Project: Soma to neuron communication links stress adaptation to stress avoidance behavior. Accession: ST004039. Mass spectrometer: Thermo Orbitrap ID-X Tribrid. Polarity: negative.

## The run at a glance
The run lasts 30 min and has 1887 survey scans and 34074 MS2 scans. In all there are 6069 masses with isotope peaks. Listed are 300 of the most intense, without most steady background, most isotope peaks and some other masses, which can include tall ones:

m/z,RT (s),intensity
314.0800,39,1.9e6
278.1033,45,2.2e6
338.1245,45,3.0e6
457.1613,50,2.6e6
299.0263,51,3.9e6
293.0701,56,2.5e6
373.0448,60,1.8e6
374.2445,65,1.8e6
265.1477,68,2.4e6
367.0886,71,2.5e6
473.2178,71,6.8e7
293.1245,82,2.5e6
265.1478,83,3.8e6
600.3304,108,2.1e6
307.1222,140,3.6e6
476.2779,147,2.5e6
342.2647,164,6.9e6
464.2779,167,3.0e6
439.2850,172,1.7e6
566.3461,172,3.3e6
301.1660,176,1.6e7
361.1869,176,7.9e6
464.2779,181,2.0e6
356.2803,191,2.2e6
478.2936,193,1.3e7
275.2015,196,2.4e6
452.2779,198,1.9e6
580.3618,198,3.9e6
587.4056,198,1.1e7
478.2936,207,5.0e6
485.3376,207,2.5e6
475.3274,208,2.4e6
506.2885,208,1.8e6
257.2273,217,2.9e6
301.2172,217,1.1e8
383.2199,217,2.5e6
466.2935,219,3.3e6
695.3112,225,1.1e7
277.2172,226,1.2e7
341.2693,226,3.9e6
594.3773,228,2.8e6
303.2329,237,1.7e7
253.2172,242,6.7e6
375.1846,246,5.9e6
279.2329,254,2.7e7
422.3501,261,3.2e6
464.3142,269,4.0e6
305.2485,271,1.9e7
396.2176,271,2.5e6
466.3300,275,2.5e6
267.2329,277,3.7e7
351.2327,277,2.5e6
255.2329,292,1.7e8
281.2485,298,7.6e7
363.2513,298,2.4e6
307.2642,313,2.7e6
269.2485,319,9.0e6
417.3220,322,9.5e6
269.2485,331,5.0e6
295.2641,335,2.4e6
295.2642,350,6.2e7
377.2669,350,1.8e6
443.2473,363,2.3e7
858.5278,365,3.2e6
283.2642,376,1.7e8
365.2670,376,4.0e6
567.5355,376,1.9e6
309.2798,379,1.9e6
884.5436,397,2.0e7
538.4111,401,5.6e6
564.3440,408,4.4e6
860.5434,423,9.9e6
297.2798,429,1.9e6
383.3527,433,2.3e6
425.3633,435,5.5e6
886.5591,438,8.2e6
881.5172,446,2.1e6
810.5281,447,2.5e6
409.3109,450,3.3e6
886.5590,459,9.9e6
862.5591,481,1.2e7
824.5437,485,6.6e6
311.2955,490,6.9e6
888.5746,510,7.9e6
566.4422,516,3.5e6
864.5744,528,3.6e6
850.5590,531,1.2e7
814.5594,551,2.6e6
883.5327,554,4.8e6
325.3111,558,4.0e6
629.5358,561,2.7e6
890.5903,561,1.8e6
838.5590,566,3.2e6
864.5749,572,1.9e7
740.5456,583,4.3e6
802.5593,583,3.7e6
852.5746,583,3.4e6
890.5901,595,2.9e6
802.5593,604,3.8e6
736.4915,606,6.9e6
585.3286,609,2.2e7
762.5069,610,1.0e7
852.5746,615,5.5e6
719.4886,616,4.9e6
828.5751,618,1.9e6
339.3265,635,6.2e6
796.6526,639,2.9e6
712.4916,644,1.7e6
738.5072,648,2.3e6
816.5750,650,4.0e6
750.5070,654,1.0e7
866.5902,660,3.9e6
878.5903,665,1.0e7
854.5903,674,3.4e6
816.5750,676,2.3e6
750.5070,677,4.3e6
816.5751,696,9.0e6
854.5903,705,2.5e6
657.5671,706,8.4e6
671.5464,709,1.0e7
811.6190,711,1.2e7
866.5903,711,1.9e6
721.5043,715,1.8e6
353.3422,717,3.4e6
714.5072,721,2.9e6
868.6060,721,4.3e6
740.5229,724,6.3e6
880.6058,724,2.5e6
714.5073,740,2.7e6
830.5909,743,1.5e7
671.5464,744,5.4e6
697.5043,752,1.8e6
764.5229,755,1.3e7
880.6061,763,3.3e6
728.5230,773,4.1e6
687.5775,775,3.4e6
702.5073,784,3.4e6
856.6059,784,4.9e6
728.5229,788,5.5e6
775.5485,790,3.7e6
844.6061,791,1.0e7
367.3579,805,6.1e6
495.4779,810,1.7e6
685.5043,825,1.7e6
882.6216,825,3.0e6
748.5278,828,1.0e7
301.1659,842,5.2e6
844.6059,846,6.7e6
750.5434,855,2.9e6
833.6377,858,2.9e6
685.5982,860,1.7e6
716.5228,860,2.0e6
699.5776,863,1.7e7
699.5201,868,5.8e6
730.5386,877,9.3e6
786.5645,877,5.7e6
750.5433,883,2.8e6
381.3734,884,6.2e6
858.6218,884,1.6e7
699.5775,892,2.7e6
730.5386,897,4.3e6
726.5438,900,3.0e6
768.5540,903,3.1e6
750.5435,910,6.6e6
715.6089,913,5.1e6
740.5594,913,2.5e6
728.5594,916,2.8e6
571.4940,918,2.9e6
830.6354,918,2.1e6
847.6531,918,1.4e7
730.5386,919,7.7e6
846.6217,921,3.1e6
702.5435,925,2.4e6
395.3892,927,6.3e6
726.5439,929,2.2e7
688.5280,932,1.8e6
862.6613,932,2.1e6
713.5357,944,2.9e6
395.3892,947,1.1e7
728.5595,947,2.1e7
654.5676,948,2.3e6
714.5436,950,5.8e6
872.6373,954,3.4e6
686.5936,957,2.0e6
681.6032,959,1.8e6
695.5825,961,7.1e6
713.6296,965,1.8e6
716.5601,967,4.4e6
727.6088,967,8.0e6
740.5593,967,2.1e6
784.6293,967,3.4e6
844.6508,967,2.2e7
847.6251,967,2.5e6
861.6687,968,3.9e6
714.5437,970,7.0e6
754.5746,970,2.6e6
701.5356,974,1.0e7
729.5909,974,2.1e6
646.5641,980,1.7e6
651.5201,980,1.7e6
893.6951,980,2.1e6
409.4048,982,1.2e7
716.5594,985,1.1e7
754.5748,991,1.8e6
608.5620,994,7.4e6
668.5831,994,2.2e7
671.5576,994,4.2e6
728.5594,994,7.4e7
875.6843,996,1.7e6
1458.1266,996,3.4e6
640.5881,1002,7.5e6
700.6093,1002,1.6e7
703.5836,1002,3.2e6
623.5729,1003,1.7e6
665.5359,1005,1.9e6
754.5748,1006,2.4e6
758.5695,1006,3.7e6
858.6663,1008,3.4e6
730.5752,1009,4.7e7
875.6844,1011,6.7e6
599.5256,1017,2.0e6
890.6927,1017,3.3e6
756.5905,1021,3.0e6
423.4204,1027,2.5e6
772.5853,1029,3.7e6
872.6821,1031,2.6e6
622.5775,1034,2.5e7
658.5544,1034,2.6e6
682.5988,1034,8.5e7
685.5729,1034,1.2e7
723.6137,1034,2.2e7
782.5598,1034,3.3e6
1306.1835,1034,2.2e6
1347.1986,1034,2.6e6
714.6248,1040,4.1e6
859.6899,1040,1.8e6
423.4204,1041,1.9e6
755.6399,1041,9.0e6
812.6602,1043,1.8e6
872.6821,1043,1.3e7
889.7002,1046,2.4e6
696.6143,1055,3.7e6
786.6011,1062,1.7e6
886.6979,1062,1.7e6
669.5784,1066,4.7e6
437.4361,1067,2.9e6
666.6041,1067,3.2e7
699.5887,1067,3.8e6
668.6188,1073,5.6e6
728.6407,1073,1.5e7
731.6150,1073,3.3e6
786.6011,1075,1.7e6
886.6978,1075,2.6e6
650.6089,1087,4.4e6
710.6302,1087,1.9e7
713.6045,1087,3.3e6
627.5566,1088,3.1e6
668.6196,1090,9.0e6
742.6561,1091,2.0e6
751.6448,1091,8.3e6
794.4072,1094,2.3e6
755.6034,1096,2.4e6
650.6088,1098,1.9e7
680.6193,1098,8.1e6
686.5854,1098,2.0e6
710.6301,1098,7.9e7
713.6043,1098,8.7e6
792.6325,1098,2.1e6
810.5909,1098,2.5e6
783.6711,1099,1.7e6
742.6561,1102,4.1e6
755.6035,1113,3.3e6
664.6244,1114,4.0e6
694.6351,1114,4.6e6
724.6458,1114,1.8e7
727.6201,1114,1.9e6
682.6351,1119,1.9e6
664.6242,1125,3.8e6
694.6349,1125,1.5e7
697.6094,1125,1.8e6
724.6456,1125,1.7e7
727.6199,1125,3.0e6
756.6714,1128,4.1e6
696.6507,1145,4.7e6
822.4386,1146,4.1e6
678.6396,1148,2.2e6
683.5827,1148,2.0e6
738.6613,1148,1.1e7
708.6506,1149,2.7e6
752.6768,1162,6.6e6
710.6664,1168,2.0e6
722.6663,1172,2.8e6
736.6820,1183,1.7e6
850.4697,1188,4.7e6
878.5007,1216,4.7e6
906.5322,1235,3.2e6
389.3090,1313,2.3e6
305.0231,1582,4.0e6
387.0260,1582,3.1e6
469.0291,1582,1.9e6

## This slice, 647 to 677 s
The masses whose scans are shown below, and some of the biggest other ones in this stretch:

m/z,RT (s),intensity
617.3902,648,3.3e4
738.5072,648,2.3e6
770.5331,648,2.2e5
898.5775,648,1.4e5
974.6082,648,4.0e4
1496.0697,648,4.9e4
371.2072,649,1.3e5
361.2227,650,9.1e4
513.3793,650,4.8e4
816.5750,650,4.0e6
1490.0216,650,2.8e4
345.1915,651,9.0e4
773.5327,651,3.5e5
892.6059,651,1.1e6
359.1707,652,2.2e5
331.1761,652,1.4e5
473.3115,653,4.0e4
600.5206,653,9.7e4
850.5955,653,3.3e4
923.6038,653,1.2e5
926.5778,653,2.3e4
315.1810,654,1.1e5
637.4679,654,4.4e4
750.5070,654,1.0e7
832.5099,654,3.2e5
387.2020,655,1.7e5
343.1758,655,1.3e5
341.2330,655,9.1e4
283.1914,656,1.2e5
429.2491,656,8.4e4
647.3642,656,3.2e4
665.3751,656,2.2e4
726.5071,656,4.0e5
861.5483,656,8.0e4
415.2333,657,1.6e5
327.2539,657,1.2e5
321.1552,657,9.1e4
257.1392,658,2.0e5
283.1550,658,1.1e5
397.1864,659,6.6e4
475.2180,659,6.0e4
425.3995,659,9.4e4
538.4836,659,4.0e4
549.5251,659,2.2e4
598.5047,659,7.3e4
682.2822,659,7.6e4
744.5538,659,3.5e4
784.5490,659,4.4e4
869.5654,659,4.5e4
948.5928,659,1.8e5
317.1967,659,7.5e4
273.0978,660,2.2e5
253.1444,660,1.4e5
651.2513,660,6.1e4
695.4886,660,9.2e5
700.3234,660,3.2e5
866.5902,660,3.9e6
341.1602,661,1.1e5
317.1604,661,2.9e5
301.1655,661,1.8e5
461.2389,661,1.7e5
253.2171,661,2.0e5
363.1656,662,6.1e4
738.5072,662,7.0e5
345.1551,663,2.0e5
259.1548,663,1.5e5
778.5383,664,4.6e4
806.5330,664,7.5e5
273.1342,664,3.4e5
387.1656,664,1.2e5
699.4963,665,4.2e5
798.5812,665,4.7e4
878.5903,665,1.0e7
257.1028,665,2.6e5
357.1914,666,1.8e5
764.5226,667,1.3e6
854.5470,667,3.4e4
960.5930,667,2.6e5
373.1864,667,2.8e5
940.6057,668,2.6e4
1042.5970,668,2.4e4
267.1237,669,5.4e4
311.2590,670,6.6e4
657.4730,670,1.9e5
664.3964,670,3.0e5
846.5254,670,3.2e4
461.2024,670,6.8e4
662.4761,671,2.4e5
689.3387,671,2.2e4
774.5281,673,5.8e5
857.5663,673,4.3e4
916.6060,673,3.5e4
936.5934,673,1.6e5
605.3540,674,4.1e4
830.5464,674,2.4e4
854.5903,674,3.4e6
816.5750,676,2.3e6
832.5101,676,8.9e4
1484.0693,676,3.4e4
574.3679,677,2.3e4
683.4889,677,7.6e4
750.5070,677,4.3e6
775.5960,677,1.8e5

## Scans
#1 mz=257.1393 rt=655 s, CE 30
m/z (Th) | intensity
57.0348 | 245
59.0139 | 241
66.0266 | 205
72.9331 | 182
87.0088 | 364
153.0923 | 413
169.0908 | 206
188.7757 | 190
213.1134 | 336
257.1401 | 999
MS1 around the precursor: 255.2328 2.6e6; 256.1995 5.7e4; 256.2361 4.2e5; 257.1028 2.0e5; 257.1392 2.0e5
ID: The ion is C13H21O5-. Confidence 1.00.
Peak formulas, by exact mass:
  257.1401: C13H21O5- (precursor)
  213.1134: C11H17O4-
  153.0923: C9H13O2-
  87.0088: C3H3O3-
  59.0139: C2H3O2-
  57.0348: C3H5O-

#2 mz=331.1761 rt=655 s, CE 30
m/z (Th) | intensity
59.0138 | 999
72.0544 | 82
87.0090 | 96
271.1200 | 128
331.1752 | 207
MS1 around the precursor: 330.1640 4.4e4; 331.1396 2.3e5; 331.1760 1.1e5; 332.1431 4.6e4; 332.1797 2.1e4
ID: The ion is C16H27O7-. Confidence 0.98.
Peak formulas, by exact mass:
  331.1752: C16H27O7- (precursor)
  87.0090: C3H3O3-
  59.0138: C2H3O2-

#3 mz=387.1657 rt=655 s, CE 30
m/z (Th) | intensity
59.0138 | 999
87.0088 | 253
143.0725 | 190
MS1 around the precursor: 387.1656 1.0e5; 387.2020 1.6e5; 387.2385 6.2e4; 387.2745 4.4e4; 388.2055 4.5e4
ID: The ion is C18H27O9-. Confidence 0.99.
Peak formulas, by exact mass:
  87.0088: C3H3O3-
  59.0138: C2H3O2-

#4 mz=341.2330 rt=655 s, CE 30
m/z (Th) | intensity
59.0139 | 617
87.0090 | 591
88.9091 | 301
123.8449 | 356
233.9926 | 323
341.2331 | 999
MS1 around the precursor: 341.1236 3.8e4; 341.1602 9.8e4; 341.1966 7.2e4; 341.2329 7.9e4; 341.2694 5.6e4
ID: The ion is C19H33O5-. Confidence 0.94.
Peak formulas, by exact mass:
  341.2331: C19H33O5- (precursor)
  87.0090: C3H3O3-
  59.0139: C2H3O2-

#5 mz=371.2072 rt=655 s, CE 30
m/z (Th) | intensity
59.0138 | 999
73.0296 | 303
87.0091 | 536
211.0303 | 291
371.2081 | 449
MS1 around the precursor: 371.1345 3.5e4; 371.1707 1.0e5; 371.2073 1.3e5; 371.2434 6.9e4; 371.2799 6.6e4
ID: The ion is C19H31O7-. Confidence 0.97.
Peak formulas, by exact mass:
  371.2081: C19H31O7- (precursor)
  87.0091: C3H3O3-
  73.0296: C3H5O2-
  59.0138: C2H3O2-

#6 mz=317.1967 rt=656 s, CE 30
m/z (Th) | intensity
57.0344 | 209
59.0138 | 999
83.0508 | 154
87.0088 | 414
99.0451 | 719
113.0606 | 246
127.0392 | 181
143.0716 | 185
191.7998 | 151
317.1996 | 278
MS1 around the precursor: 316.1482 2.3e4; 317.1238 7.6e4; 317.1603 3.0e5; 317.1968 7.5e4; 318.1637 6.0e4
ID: The ion is C16H29O6-. Confidence 0.98.
Peak formulas, by exact mass:
  317.1996: C16H29O6- (precursor)
  143.0716: C7H11O3-
  127.0392: C6H7O3-
  113.0606: C6H9O2-
  99.0451: C5H7O2-
  87.0088: C3H3O3-
  83.0508: C5H7O-
  59.0138: C2H3O2-
  57.0344: C3H5O-

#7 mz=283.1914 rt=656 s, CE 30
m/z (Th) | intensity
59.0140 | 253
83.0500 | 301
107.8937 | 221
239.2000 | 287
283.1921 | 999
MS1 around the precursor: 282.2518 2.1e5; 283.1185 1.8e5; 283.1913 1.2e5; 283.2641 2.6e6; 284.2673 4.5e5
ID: Ion C16H27O4-, likely [M-H]- of C16H28O4; structure open. Confidence 0.92.
Chance of each structure for C16H28O4 [M-H]-:
  10-Hexyl-11,12-dioxatricyclo[7.2.1.01,6]dodecane-2,3-diol, CCCCCCC1OC23OC1CCC2CCC(O)C3O: 0.36
  not listed: 0.64
Peak formulas, by exact mass:
  283.1921: C16H27O4- (precursor)
  83.0500: C5H7O-
  59.0140: C2H3O2-

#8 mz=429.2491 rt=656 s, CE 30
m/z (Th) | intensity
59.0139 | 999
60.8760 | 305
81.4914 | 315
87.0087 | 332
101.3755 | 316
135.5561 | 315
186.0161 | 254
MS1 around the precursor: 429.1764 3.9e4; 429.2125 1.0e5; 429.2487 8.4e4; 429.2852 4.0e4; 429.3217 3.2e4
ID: Tentative composition C22H37O8-. Confidence 0.77. The spectrum may be mixed.
Peak formulas, by exact mass:
  186.0161: C7H6O6-•
  87.0087: C3H3O3-
  59.0139: C2H3O2-

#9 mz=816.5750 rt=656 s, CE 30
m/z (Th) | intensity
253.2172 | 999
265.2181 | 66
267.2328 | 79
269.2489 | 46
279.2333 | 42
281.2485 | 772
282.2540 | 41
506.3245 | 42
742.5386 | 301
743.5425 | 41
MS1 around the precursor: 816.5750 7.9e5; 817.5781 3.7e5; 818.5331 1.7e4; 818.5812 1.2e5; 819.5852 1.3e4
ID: PC 16:1_18:1, C42H80NO8P, [M+CH3COO]-; phosphatidylcholine by its class-specific fragments.
Peak formulas, by exact mass:
  742.5386: C41H77NO8P-
  506.3245: C25H49NO7P-
  281.2485: C18H33O2-
  279.2333: C18H31O2-
  269.2489: C17H33O2-
  267.2328: C17H31O2-
  265.2181: C17H29O2-
  253.2172: C16H29O2-

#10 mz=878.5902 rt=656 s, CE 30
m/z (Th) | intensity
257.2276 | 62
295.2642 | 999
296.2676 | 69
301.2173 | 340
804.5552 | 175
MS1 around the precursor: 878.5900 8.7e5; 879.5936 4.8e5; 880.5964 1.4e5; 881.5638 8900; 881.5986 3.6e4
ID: PC 19:1_20:5, C47H82NO8P, [M+CH3COO]-; phosphatidylcholine by its class-specific fragments. Chain lengths come from the fragments; sn-positions and double-bond positions are open.
Peak formulas, by exact mass:
  804.5552: C46H79NO8P-
  301.2173: C20H29O2-
  295.2642: C19H35O2-
  257.2276: C19H29-

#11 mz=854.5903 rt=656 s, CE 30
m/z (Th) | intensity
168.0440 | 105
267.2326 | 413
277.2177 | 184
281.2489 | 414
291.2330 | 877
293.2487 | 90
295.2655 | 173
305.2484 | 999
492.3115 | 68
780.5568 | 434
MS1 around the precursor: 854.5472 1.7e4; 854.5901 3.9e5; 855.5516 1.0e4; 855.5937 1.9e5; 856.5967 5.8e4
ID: Lipid: PC 37:4 (C45H82NO8P, [M+CH3COO]-).
Peak formulas, by exact mass:
  780.5568: C44H79NO8P-
  305.2484: C20H33O2-
  293.2487: C19H33O2-
  291.2330: C19H31O2-
  281.2489: C18H33O2-
  277.2177: C18H29O2-
  267.2326: C17H31O2-
  168.0440: C4H11NO4P-

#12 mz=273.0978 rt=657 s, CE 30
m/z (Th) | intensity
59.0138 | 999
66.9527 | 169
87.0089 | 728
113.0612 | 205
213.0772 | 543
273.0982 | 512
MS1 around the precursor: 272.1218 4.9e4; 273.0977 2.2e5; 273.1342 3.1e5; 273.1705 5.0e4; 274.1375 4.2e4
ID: The ion is C12H17O7-. Confidence 0.99.
Peak formulas, by exact mass:
  273.0982: C12H17O7- (precursor)
  213.0772: C10H13O5-
  113.0612: C6H9O2-
  87.0089: C3H3O3-
  59.0138: C2H3O2-

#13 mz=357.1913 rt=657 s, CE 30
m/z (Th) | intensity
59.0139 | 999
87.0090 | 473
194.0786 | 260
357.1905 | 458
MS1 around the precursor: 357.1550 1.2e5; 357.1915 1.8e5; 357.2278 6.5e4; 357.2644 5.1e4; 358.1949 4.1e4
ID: The ion is C18H29O7-. Confidence 0.95.
Peak formulas, by exact mass:
  357.1905: C18H29O7- (precursor)
  87.0090: C3H3O3-
  59.0139: C2H3O2-

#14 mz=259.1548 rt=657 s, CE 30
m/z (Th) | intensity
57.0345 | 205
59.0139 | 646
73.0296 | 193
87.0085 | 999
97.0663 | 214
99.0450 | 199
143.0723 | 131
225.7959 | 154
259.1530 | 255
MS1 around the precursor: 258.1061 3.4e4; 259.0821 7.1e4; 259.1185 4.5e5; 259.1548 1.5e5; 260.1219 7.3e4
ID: The ion is C13H23O5-. Confidence 1.00.
Peak formulas, by exact mass:
  259.1530: C13H23O5- (precursor)
  143.0723: C7H11O3-
  99.0450: C5H7O2-
  97.0663: C6H9O-
  87.0085: C3H3O3-
  73.0296: C3H5O2-
  59.0139: C2H3O2-
  57.0345: C3H5O-

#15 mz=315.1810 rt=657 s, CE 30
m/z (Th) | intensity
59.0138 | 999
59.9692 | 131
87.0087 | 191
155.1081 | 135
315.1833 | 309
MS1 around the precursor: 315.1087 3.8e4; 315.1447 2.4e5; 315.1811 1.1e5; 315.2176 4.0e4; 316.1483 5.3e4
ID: The ion is C16H27O6-. Confidence 0.98.
Peak formulas, by exact mass:
  315.1833: C16H27O6- (precursor)
  155.1081: C9H15O2-
  87.0087: C3H3O3-
  59.0138: C2H3O2-

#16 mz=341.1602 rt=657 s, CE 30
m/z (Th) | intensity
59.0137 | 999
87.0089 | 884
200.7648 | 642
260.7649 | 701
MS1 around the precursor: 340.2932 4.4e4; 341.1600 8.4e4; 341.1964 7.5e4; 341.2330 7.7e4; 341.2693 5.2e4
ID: The ion is C17H25O7-. Confidence 0.90.
Peak formulas, by exact mass:
  87.0089: C3H3O3-
  59.0137: C2H3O2-

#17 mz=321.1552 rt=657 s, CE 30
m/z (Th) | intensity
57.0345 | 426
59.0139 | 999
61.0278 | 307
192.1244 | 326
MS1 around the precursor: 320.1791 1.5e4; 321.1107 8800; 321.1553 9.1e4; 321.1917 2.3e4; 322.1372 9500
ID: The ion is C14H25O8-. Confidence 0.94.
Peak formulas, by exact mass:
  59.0139: C2H3O2-
  57.0345: C3H5O-

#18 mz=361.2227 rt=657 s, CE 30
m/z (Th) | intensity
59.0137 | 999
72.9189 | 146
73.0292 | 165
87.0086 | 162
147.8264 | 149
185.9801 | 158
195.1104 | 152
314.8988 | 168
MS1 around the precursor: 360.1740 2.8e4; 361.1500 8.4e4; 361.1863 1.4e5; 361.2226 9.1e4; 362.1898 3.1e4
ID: The ion is C18H33O7-. Confidence 0.97.
Peak formulas, by exact mass:
  87.0086: C3H3O3-
  73.0292: C3H5O2-
  59.0137: C2H3O2-

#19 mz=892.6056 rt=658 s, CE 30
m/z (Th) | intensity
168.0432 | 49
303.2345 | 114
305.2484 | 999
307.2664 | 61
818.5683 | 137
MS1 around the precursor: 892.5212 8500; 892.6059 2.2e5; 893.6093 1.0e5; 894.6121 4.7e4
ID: [M+CH3COO]- of PC 20:3_20:3, C48H84NO8P (rule-based lipid annotation).
Peak formulas, by exact mass:
  818.5683: C47H81NO8P-
  305.2484: C20H33O2-
  168.0432: C4H11NO4P-

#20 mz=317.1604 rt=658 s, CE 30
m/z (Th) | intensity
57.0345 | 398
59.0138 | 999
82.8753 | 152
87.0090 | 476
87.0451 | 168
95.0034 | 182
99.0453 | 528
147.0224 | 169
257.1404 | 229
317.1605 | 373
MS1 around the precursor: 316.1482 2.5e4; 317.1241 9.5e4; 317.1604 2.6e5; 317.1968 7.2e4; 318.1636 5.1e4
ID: Tentative composition C15H25O7-. Confidence 0.69.
Peak formulas, by exact mass:
  317.1605: C15H25O7- (precursor)
  257.1404: C13H21O5-
  99.0453: C5H7O2-
  87.0451: C4H7O2-
  87.0090: C3H3O3-
  59.0138: C2H3O2-
  57.0345: C3H5O-

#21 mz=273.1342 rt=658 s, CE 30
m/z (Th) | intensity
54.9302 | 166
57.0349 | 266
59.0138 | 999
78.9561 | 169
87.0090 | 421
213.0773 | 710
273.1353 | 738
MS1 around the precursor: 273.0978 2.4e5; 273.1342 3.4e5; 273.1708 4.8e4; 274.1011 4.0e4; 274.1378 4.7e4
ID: The ion is C13H21O6-. Confidence 1.00.
Peak formulas, by exact mass:
  273.1353: C13H21O6- (precursor)
  213.0773: C10H13O5-
  87.0090: C3H3O3-
  59.0138: C2H3O2-
  57.0349: C3H5O-

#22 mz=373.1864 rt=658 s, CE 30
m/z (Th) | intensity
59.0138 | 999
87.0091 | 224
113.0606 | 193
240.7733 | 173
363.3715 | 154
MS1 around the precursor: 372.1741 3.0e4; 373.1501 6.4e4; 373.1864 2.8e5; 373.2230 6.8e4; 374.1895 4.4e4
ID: The ion is C18H29O8-. Confidence 0.97.
Peak formulas, by exact mass:
  113.0606: C6H9O2-
  87.0091: C3H3O3-
  59.0138: C2H3O2-

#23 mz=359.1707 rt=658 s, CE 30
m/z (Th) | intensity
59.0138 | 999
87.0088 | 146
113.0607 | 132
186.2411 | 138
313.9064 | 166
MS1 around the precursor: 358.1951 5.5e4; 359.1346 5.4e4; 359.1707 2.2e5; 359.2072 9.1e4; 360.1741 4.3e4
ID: The ion is C17H27O8-. Confidence 0.95.
Peak formulas, by exact mass:
  113.0607: C6H9O2-
  87.0088: C3H3O3-
  59.0138: C2H3O2-

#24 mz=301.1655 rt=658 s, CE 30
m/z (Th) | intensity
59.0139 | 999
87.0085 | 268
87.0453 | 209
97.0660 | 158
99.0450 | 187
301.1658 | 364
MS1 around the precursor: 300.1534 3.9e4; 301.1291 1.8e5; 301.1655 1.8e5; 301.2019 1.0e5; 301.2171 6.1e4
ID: The ion is C15H25O6-. Confidence 0.99.
Peak formulas, by exact mass:
  301.1658: C15H25O6- (precursor)
  99.0450: C5H7O2-
  97.0660: C6H9O-
  87.0453: C4H7O2-
  87.0085: C3H3O3-
  59.0139: C2H3O2-

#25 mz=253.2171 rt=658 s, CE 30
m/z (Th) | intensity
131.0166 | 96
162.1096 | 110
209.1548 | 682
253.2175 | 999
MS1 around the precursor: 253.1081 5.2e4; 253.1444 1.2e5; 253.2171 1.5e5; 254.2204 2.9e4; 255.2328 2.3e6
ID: The ion is C16H29O2-. May be an in-source fragment. Confidence 1.00.
Peak formulas, by exact mass:
  253.2175: C16H29O2- (precursor)
  209.1548: C13H21O2-

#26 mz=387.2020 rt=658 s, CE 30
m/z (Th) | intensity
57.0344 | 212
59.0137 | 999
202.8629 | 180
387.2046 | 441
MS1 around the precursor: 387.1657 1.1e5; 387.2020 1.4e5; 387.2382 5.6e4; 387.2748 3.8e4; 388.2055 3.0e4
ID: The ion is C19H31O8-. Confidence 0.98.
Peak formulas, by exact mass:
  387.2046: C19H31O8- (precursor)
  59.0137: C2H3O2-
  57.0344: C3H5O-

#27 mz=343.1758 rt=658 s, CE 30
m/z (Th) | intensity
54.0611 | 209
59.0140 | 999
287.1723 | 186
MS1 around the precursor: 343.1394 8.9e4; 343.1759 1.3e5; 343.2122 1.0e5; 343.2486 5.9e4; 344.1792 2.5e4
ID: The ion is C17H27O7-. Confidence 0.98.
Peak formulas, by exact mass:
  59.0140: C2H3O2-

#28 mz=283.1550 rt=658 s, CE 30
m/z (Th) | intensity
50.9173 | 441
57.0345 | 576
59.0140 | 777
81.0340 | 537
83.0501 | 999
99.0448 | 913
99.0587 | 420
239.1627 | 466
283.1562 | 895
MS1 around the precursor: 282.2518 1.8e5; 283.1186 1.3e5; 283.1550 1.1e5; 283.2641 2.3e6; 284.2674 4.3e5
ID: The ion is C15H23O5-. Confidence 1.00.
Peak formulas, by exact mass:
  283.1562: C15H23O5- (precursor)
  99.0448: C5H7O2-
  83.0501: C5H7O-
  81.0340: C5H5O-
  59.0140: C2H3O2-
  57.0345: C3H5O-

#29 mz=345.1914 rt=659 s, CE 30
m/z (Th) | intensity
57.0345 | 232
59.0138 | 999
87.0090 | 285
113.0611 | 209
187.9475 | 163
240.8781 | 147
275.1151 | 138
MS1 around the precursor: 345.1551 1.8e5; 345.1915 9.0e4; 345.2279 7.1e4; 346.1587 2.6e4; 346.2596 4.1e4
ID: The ion is C17H29O7-. Confidence 0.98.
Peak formulas, by exact mass:
  113.0611: C6H9O2-
  87.0090: C3H3O3-
  59.0138: C2H3O2-
  57.0345: C3H5O-

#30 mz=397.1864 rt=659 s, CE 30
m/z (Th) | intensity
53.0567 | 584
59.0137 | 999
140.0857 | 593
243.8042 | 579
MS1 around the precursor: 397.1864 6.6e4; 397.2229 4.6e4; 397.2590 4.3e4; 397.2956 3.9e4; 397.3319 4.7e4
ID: Tentative composition C20H29O8-. Another ion of the same compound would help confirm this. The spectrum may be mixed.

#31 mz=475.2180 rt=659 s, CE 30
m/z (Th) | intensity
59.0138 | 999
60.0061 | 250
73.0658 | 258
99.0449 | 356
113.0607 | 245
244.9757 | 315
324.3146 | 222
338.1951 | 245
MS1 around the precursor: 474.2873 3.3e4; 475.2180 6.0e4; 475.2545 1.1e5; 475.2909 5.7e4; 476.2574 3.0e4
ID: The ion is C22H35O11-. A better scan would help confirm this. Confidence 0.95. The spectrum may be mixed.
Peak formulas, by exact mass:
  113.0607: C6H9O2-
  99.0449: C5H7O2-
  73.0658: C4H9O-
  59.0138: C2H3O2-

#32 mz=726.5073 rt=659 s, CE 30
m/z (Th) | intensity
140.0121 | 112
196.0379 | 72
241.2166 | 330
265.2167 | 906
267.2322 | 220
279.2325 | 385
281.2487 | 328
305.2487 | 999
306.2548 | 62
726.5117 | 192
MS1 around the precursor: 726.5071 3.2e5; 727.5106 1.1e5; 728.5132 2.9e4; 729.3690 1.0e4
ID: Lipid: PE 35:3 (C40H74NO8P, [M-H]-).
Peak formulas, by exact mass:
  726.5117: C40H73NO8P- (precursor)
  305.2487: C20H33O2-
  281.2487: C18H33O2-
  279.2325: C18H31O2-
  267.2322: C17H31O2-
  265.2167: C17H29O2-
  241.2166: C15H29O2-
  196.0379: C5H11NO5P-
  140.0121: C2H7NO4P-

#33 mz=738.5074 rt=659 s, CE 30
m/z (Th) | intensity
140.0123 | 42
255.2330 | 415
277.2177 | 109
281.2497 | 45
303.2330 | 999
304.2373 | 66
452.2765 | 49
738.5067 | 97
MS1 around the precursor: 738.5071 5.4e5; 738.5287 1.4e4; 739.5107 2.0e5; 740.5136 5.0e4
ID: Level 3: PE 16:0_20:4 | C41H74NO8P | [M-H]-. Chain lengths come from the fragments; sn-positions and double-bond positions are open.
Peak formulas, by exact mass:
  738.5067: C41H73NO8P- (precursor)
  303.2330: C20H31O2-
  277.2177: C18H29O2-
  255.2330: C16H31O2-
  140.0123: C2H7NO4P-

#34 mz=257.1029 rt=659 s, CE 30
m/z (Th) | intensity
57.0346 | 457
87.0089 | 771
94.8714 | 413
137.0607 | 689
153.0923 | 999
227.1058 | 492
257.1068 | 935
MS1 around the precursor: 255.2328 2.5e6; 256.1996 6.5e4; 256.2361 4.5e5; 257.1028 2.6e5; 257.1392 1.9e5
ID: The ion is C12H17O6-. Confidence 0.91.
Peak formulas, by exact mass:
  153.0923: C9H13O2-
  137.0607: C8H9O2-
  87.0089: C3H3O3-
  57.0346: C3H5O-

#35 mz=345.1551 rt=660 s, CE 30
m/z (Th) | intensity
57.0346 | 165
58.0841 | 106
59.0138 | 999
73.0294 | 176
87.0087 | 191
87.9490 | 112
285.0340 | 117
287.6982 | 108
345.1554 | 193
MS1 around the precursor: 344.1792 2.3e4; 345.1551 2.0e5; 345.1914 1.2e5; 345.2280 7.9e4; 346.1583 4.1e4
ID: The ion is C16H25O8-. Confidence 0.97.
Peak formulas, by exact mass:
  345.1554: C16H25O8- (precursor)
  87.0087: C3H3O3-
  73.0294: C3H5O2-
  59.0138: C2H3O2-
  57.0346: C3H5O-

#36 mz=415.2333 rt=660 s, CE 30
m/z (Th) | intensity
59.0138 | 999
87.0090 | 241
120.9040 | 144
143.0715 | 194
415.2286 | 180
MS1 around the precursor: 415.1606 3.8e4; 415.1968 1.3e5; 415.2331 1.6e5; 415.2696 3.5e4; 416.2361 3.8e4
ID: The ion is C21H35O8-. Confidence 0.98.
Peak formulas, by exact mass:
  143.0715: C7H11O3-
  87.0090: C3H3O3-
  59.0138: C2H3O2-

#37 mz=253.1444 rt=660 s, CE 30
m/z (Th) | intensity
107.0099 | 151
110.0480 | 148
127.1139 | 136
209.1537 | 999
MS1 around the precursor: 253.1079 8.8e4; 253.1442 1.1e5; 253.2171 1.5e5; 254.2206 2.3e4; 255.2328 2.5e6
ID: Ion C14H21O4-, likely [M-H]- of C14H22O4; structure open. Confidence 0.98.
Chance of each structure for C14H22O4 [M-H]-:
  C=C1C(=O)OC(CCCCCCCC)C1C(=O)O: 0.32
  4-methyl-2-octyl-5-oxo-2H-furan-3-carboxylic acid, CCCCCCCCC1OC(=O)C(C)=C1C(=O)O: 0.05
  not listed: 0.63
Peak formulas, by exact mass:
  209.1537: C13H21O2-

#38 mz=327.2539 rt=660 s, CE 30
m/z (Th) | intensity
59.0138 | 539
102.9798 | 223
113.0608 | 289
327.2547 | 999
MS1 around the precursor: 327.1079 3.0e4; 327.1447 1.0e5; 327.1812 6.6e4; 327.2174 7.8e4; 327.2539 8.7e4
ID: The ion is C19H35O4-. Confidence 0.94.
Peak formulas, by exact mass:
  327.2547: C19H35O4- (precursor)
  113.0608: C6H9O2-
  59.0138: C2H3O2-

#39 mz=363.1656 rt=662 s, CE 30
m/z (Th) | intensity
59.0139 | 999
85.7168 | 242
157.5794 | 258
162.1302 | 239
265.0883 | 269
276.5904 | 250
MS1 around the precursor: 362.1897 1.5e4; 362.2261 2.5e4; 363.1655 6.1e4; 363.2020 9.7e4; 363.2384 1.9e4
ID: Tentative composition C16H27O9-. Much of the strong signal is not assigned to this ion. The spectrum may be mixed.

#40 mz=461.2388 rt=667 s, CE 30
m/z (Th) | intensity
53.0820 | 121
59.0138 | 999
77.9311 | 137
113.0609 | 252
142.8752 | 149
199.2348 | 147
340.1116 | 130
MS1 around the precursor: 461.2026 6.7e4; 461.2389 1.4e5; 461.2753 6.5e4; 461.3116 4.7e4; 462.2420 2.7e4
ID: Tentative composition C22H37O10-. Confidence 0.82. The spectrum may be mixed.
Peak formulas, by exact mass:
  113.0609: C6H9O2-
  59.0138: C2H3O2-

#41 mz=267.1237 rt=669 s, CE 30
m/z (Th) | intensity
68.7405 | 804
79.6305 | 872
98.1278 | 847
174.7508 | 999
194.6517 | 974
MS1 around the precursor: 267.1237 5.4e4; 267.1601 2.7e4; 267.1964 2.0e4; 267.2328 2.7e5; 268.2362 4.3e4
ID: Tentative composition C14H19O5-. Another ion of the same compound would help confirm this. The spectrum may be mixed.

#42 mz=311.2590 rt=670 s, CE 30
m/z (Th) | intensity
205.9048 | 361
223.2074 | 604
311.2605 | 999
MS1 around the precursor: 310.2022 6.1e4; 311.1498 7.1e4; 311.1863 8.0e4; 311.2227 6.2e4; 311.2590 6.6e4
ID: The ion is C19H35O3-. A better scan would help confirm this. Confidence 0.95. The spectrum may be mixed.
Peak formulas, by exact mass:
  311.2605: C19H35O3- (precursor)
  223.2074: C15H27O-

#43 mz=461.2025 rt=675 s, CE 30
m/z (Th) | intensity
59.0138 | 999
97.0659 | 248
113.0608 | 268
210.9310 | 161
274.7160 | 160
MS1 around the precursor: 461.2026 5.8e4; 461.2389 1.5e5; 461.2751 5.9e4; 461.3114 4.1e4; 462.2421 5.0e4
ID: Tentative composition C21H33O11-. Confidence 0.72. The spectrum may be mixed.
Peak formulas, by exact mass:
  113.0608: C6H9O2-
  97.0659: C6H9O-
  59.0138: C2H3O2-

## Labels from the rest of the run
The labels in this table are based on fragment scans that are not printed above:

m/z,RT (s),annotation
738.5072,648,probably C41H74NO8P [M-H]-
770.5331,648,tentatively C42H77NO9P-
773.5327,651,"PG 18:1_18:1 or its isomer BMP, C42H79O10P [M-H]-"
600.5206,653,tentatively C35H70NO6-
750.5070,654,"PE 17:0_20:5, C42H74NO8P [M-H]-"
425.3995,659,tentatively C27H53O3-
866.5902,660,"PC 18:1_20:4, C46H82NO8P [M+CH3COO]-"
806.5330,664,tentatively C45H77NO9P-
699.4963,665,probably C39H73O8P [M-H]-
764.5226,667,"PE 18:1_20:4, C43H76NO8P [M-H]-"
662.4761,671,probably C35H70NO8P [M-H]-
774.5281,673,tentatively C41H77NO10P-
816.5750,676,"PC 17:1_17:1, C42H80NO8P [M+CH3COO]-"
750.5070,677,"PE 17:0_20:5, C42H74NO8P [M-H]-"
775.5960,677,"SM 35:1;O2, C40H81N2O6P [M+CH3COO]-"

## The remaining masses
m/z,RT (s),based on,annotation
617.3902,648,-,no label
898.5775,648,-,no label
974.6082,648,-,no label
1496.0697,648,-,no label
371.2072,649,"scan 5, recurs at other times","C19H31O7- (perhaps background, or a peak's tail)"
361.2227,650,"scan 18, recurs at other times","C18H33O7- (perhaps background, or a peak's tail)"
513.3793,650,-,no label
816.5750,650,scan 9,"PC 16:1_18:1, C42H80NO8P [M+CH3COO]-"
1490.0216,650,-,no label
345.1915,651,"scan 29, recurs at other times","C17H29O7- (perhaps background, or a peak's tail)"
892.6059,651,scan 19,"PC 20:3_20:3, C48H84NO8P [M+CH3COO]-"
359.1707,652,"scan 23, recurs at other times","C17H27O8- (perhaps background, or a peak's tail)"
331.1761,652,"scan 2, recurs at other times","C16H27O7- (perhaps background, or a peak's tail)"
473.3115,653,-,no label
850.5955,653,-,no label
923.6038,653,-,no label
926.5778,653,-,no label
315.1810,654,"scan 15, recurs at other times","C16H27O6- (perhaps background, or a peak's tail)"
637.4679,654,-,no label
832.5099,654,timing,probably [M-H+CH3COONa]- of the molecule that gives 750.5070 (PE 17:0_20:5)
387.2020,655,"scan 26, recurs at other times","C19H31O8- (perhaps background, or a peak's tail)"
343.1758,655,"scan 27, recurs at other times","C17H27O7- (perhaps background, or a peak's tail)"
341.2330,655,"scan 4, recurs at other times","C19H33O5- (perhaps background, or a peak's tail)"
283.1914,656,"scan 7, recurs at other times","probably C16H28O4 [M-H]- (perhaps background, or a peak's tail)"
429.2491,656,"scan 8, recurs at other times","tentatively C22H37O8- (the spectrum may be mixed) (perhaps background, or a peak's tail)"
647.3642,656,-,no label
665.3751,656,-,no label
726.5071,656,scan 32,"PE 35:3, C40H74NO8P [M-H]-"
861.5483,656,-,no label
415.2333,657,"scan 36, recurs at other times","C21H35O8- (perhaps background, or a peak's tail)"
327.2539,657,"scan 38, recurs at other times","C19H35O4- (perhaps background, or a peak's tail)"
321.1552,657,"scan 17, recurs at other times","C14H25O8- (perhaps background, or a peak's tail)"
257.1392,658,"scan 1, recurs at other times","C13H21O5- (perhaps background, or a peak's tail)"
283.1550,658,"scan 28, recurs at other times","C15H23O5- (perhaps background, or a peak's tail)"
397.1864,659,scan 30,tentatively C20H29O8- (the spectrum may be mixed)
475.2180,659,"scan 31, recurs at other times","probably C22H35O11- (the spectrum may be mixed) (perhaps background, or a peak's tail)"
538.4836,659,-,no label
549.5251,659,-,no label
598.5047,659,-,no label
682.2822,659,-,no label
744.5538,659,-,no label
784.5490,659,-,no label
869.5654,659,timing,probably [M+NO3]- of the molecule that gives 866.5902 (PC 18:1_20:4)
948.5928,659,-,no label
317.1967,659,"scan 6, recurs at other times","C16H29O6- (perhaps background, or a peak's tail)"
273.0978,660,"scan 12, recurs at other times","C12H17O7- (perhaps background, or a peak's tail)"
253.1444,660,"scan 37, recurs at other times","probably C14H22O4 [M-H]- (perhaps background, or a peak's tail)"
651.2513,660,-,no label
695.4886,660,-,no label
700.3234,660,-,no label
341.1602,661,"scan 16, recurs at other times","C17H25O7- (perhaps background, or a peak's tail)"
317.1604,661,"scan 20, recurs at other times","tentatively C15H25O7- (perhaps background, or a peak's tail)"
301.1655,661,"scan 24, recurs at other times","C15H25O6- (perhaps background, or a peak's tail)"
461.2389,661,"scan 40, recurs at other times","tentatively C22H37O10- (the spectrum may be mixed) (perhaps background, or a peak's tail)"
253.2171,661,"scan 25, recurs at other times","C16H29O2- (perhaps background, or a peak's tail)"
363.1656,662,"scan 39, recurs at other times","tentatively C16H27O9- (the spectrum may be mixed) (perhaps background, or a peak's tail)"
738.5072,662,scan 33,"PE 16:0_20:4, C41H74NO8P [M-H]-"
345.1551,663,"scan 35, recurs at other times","C16H25O8- (perhaps background, or a peak's tail)"
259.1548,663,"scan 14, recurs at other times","C13H23O5- (perhaps background, or a peak's tail)"
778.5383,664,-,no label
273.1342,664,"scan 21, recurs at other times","C13H21O6- (perhaps background, or a peak's tail)"
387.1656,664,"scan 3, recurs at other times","C18H27O9- (perhaps background, or a peak's tail)"
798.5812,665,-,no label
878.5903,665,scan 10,"PC 19:1_20:5, C47H82NO8P [M+CH3COO]-"
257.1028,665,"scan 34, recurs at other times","C12H17O6- (perhaps background, or a peak's tail)"
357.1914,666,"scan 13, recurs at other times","C18H29O7- (perhaps background, or a peak's tail)"
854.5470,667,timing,probably [M+Cl]- of the molecule that gives 878.5903 (PC 19:1_20:5)
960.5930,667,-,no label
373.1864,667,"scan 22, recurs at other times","C18H29O8- (perhaps background, or a peak's tail)"
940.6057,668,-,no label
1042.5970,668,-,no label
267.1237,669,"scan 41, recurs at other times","tentatively C14H19O5- (the spectrum may be mixed) (perhaps background, or a peak's tail)"
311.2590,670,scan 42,probably C19H35O3- (the spectrum may be mixed)
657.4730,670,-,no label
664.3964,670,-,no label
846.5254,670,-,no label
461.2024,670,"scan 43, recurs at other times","tentatively C21H33O11- (the spectrum may be mixed) (perhaps background, or a peak's tail)"
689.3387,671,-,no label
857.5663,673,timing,probably [M+NO3]- of the molecule that gives 854.5903 (PC 37:4)
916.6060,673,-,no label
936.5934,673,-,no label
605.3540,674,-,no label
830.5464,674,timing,probably [M+Cl]- of the molecule that gives 854.5903 (PC 37:4)
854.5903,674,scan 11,"PC 37:4, C45H82NO8P [M+CH3COO]-"
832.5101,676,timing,probably [M-H+CH3COONa]- of the molecule that gives 750.5070 (PE 17:0_20:5)
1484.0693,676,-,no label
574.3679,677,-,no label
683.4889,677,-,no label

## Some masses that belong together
- At 654 s, 2 masses probably come from one molecule, PE 17:0_20:5 (C42H74NO8P): 750.5070 [M-H]- and 832.5099 [M-H+CH3COONa]-.
- At 660 s, 2 masses probably come from one molecule, PC 18:1_20:4 (C46H82NO8P): 866.5902 [M+CH3COO]- and 869.5654 [M+NO3]-.
- At 665 s, 2 masses probably come from one molecule, PC 19:1_20:5 (C47H82NO8P): 878.5903 [M+CH3COO]- and 854.5470 [M+Cl]-.
- At 674 s, 3 masses probably come from one molecule, PC 37:4 (C45H82NO8P): 854.5903 [M+CH3COO]-, 830.5464 [M+Cl]- and 857.5663 [M+NO3]-.
- At 677 s, 2 masses probably come from one molecule, PE 17:0_20:5 (C42H74NO8P): 750.5070 [M-H]- and 832.5101 [M-H+CH3COONa]-.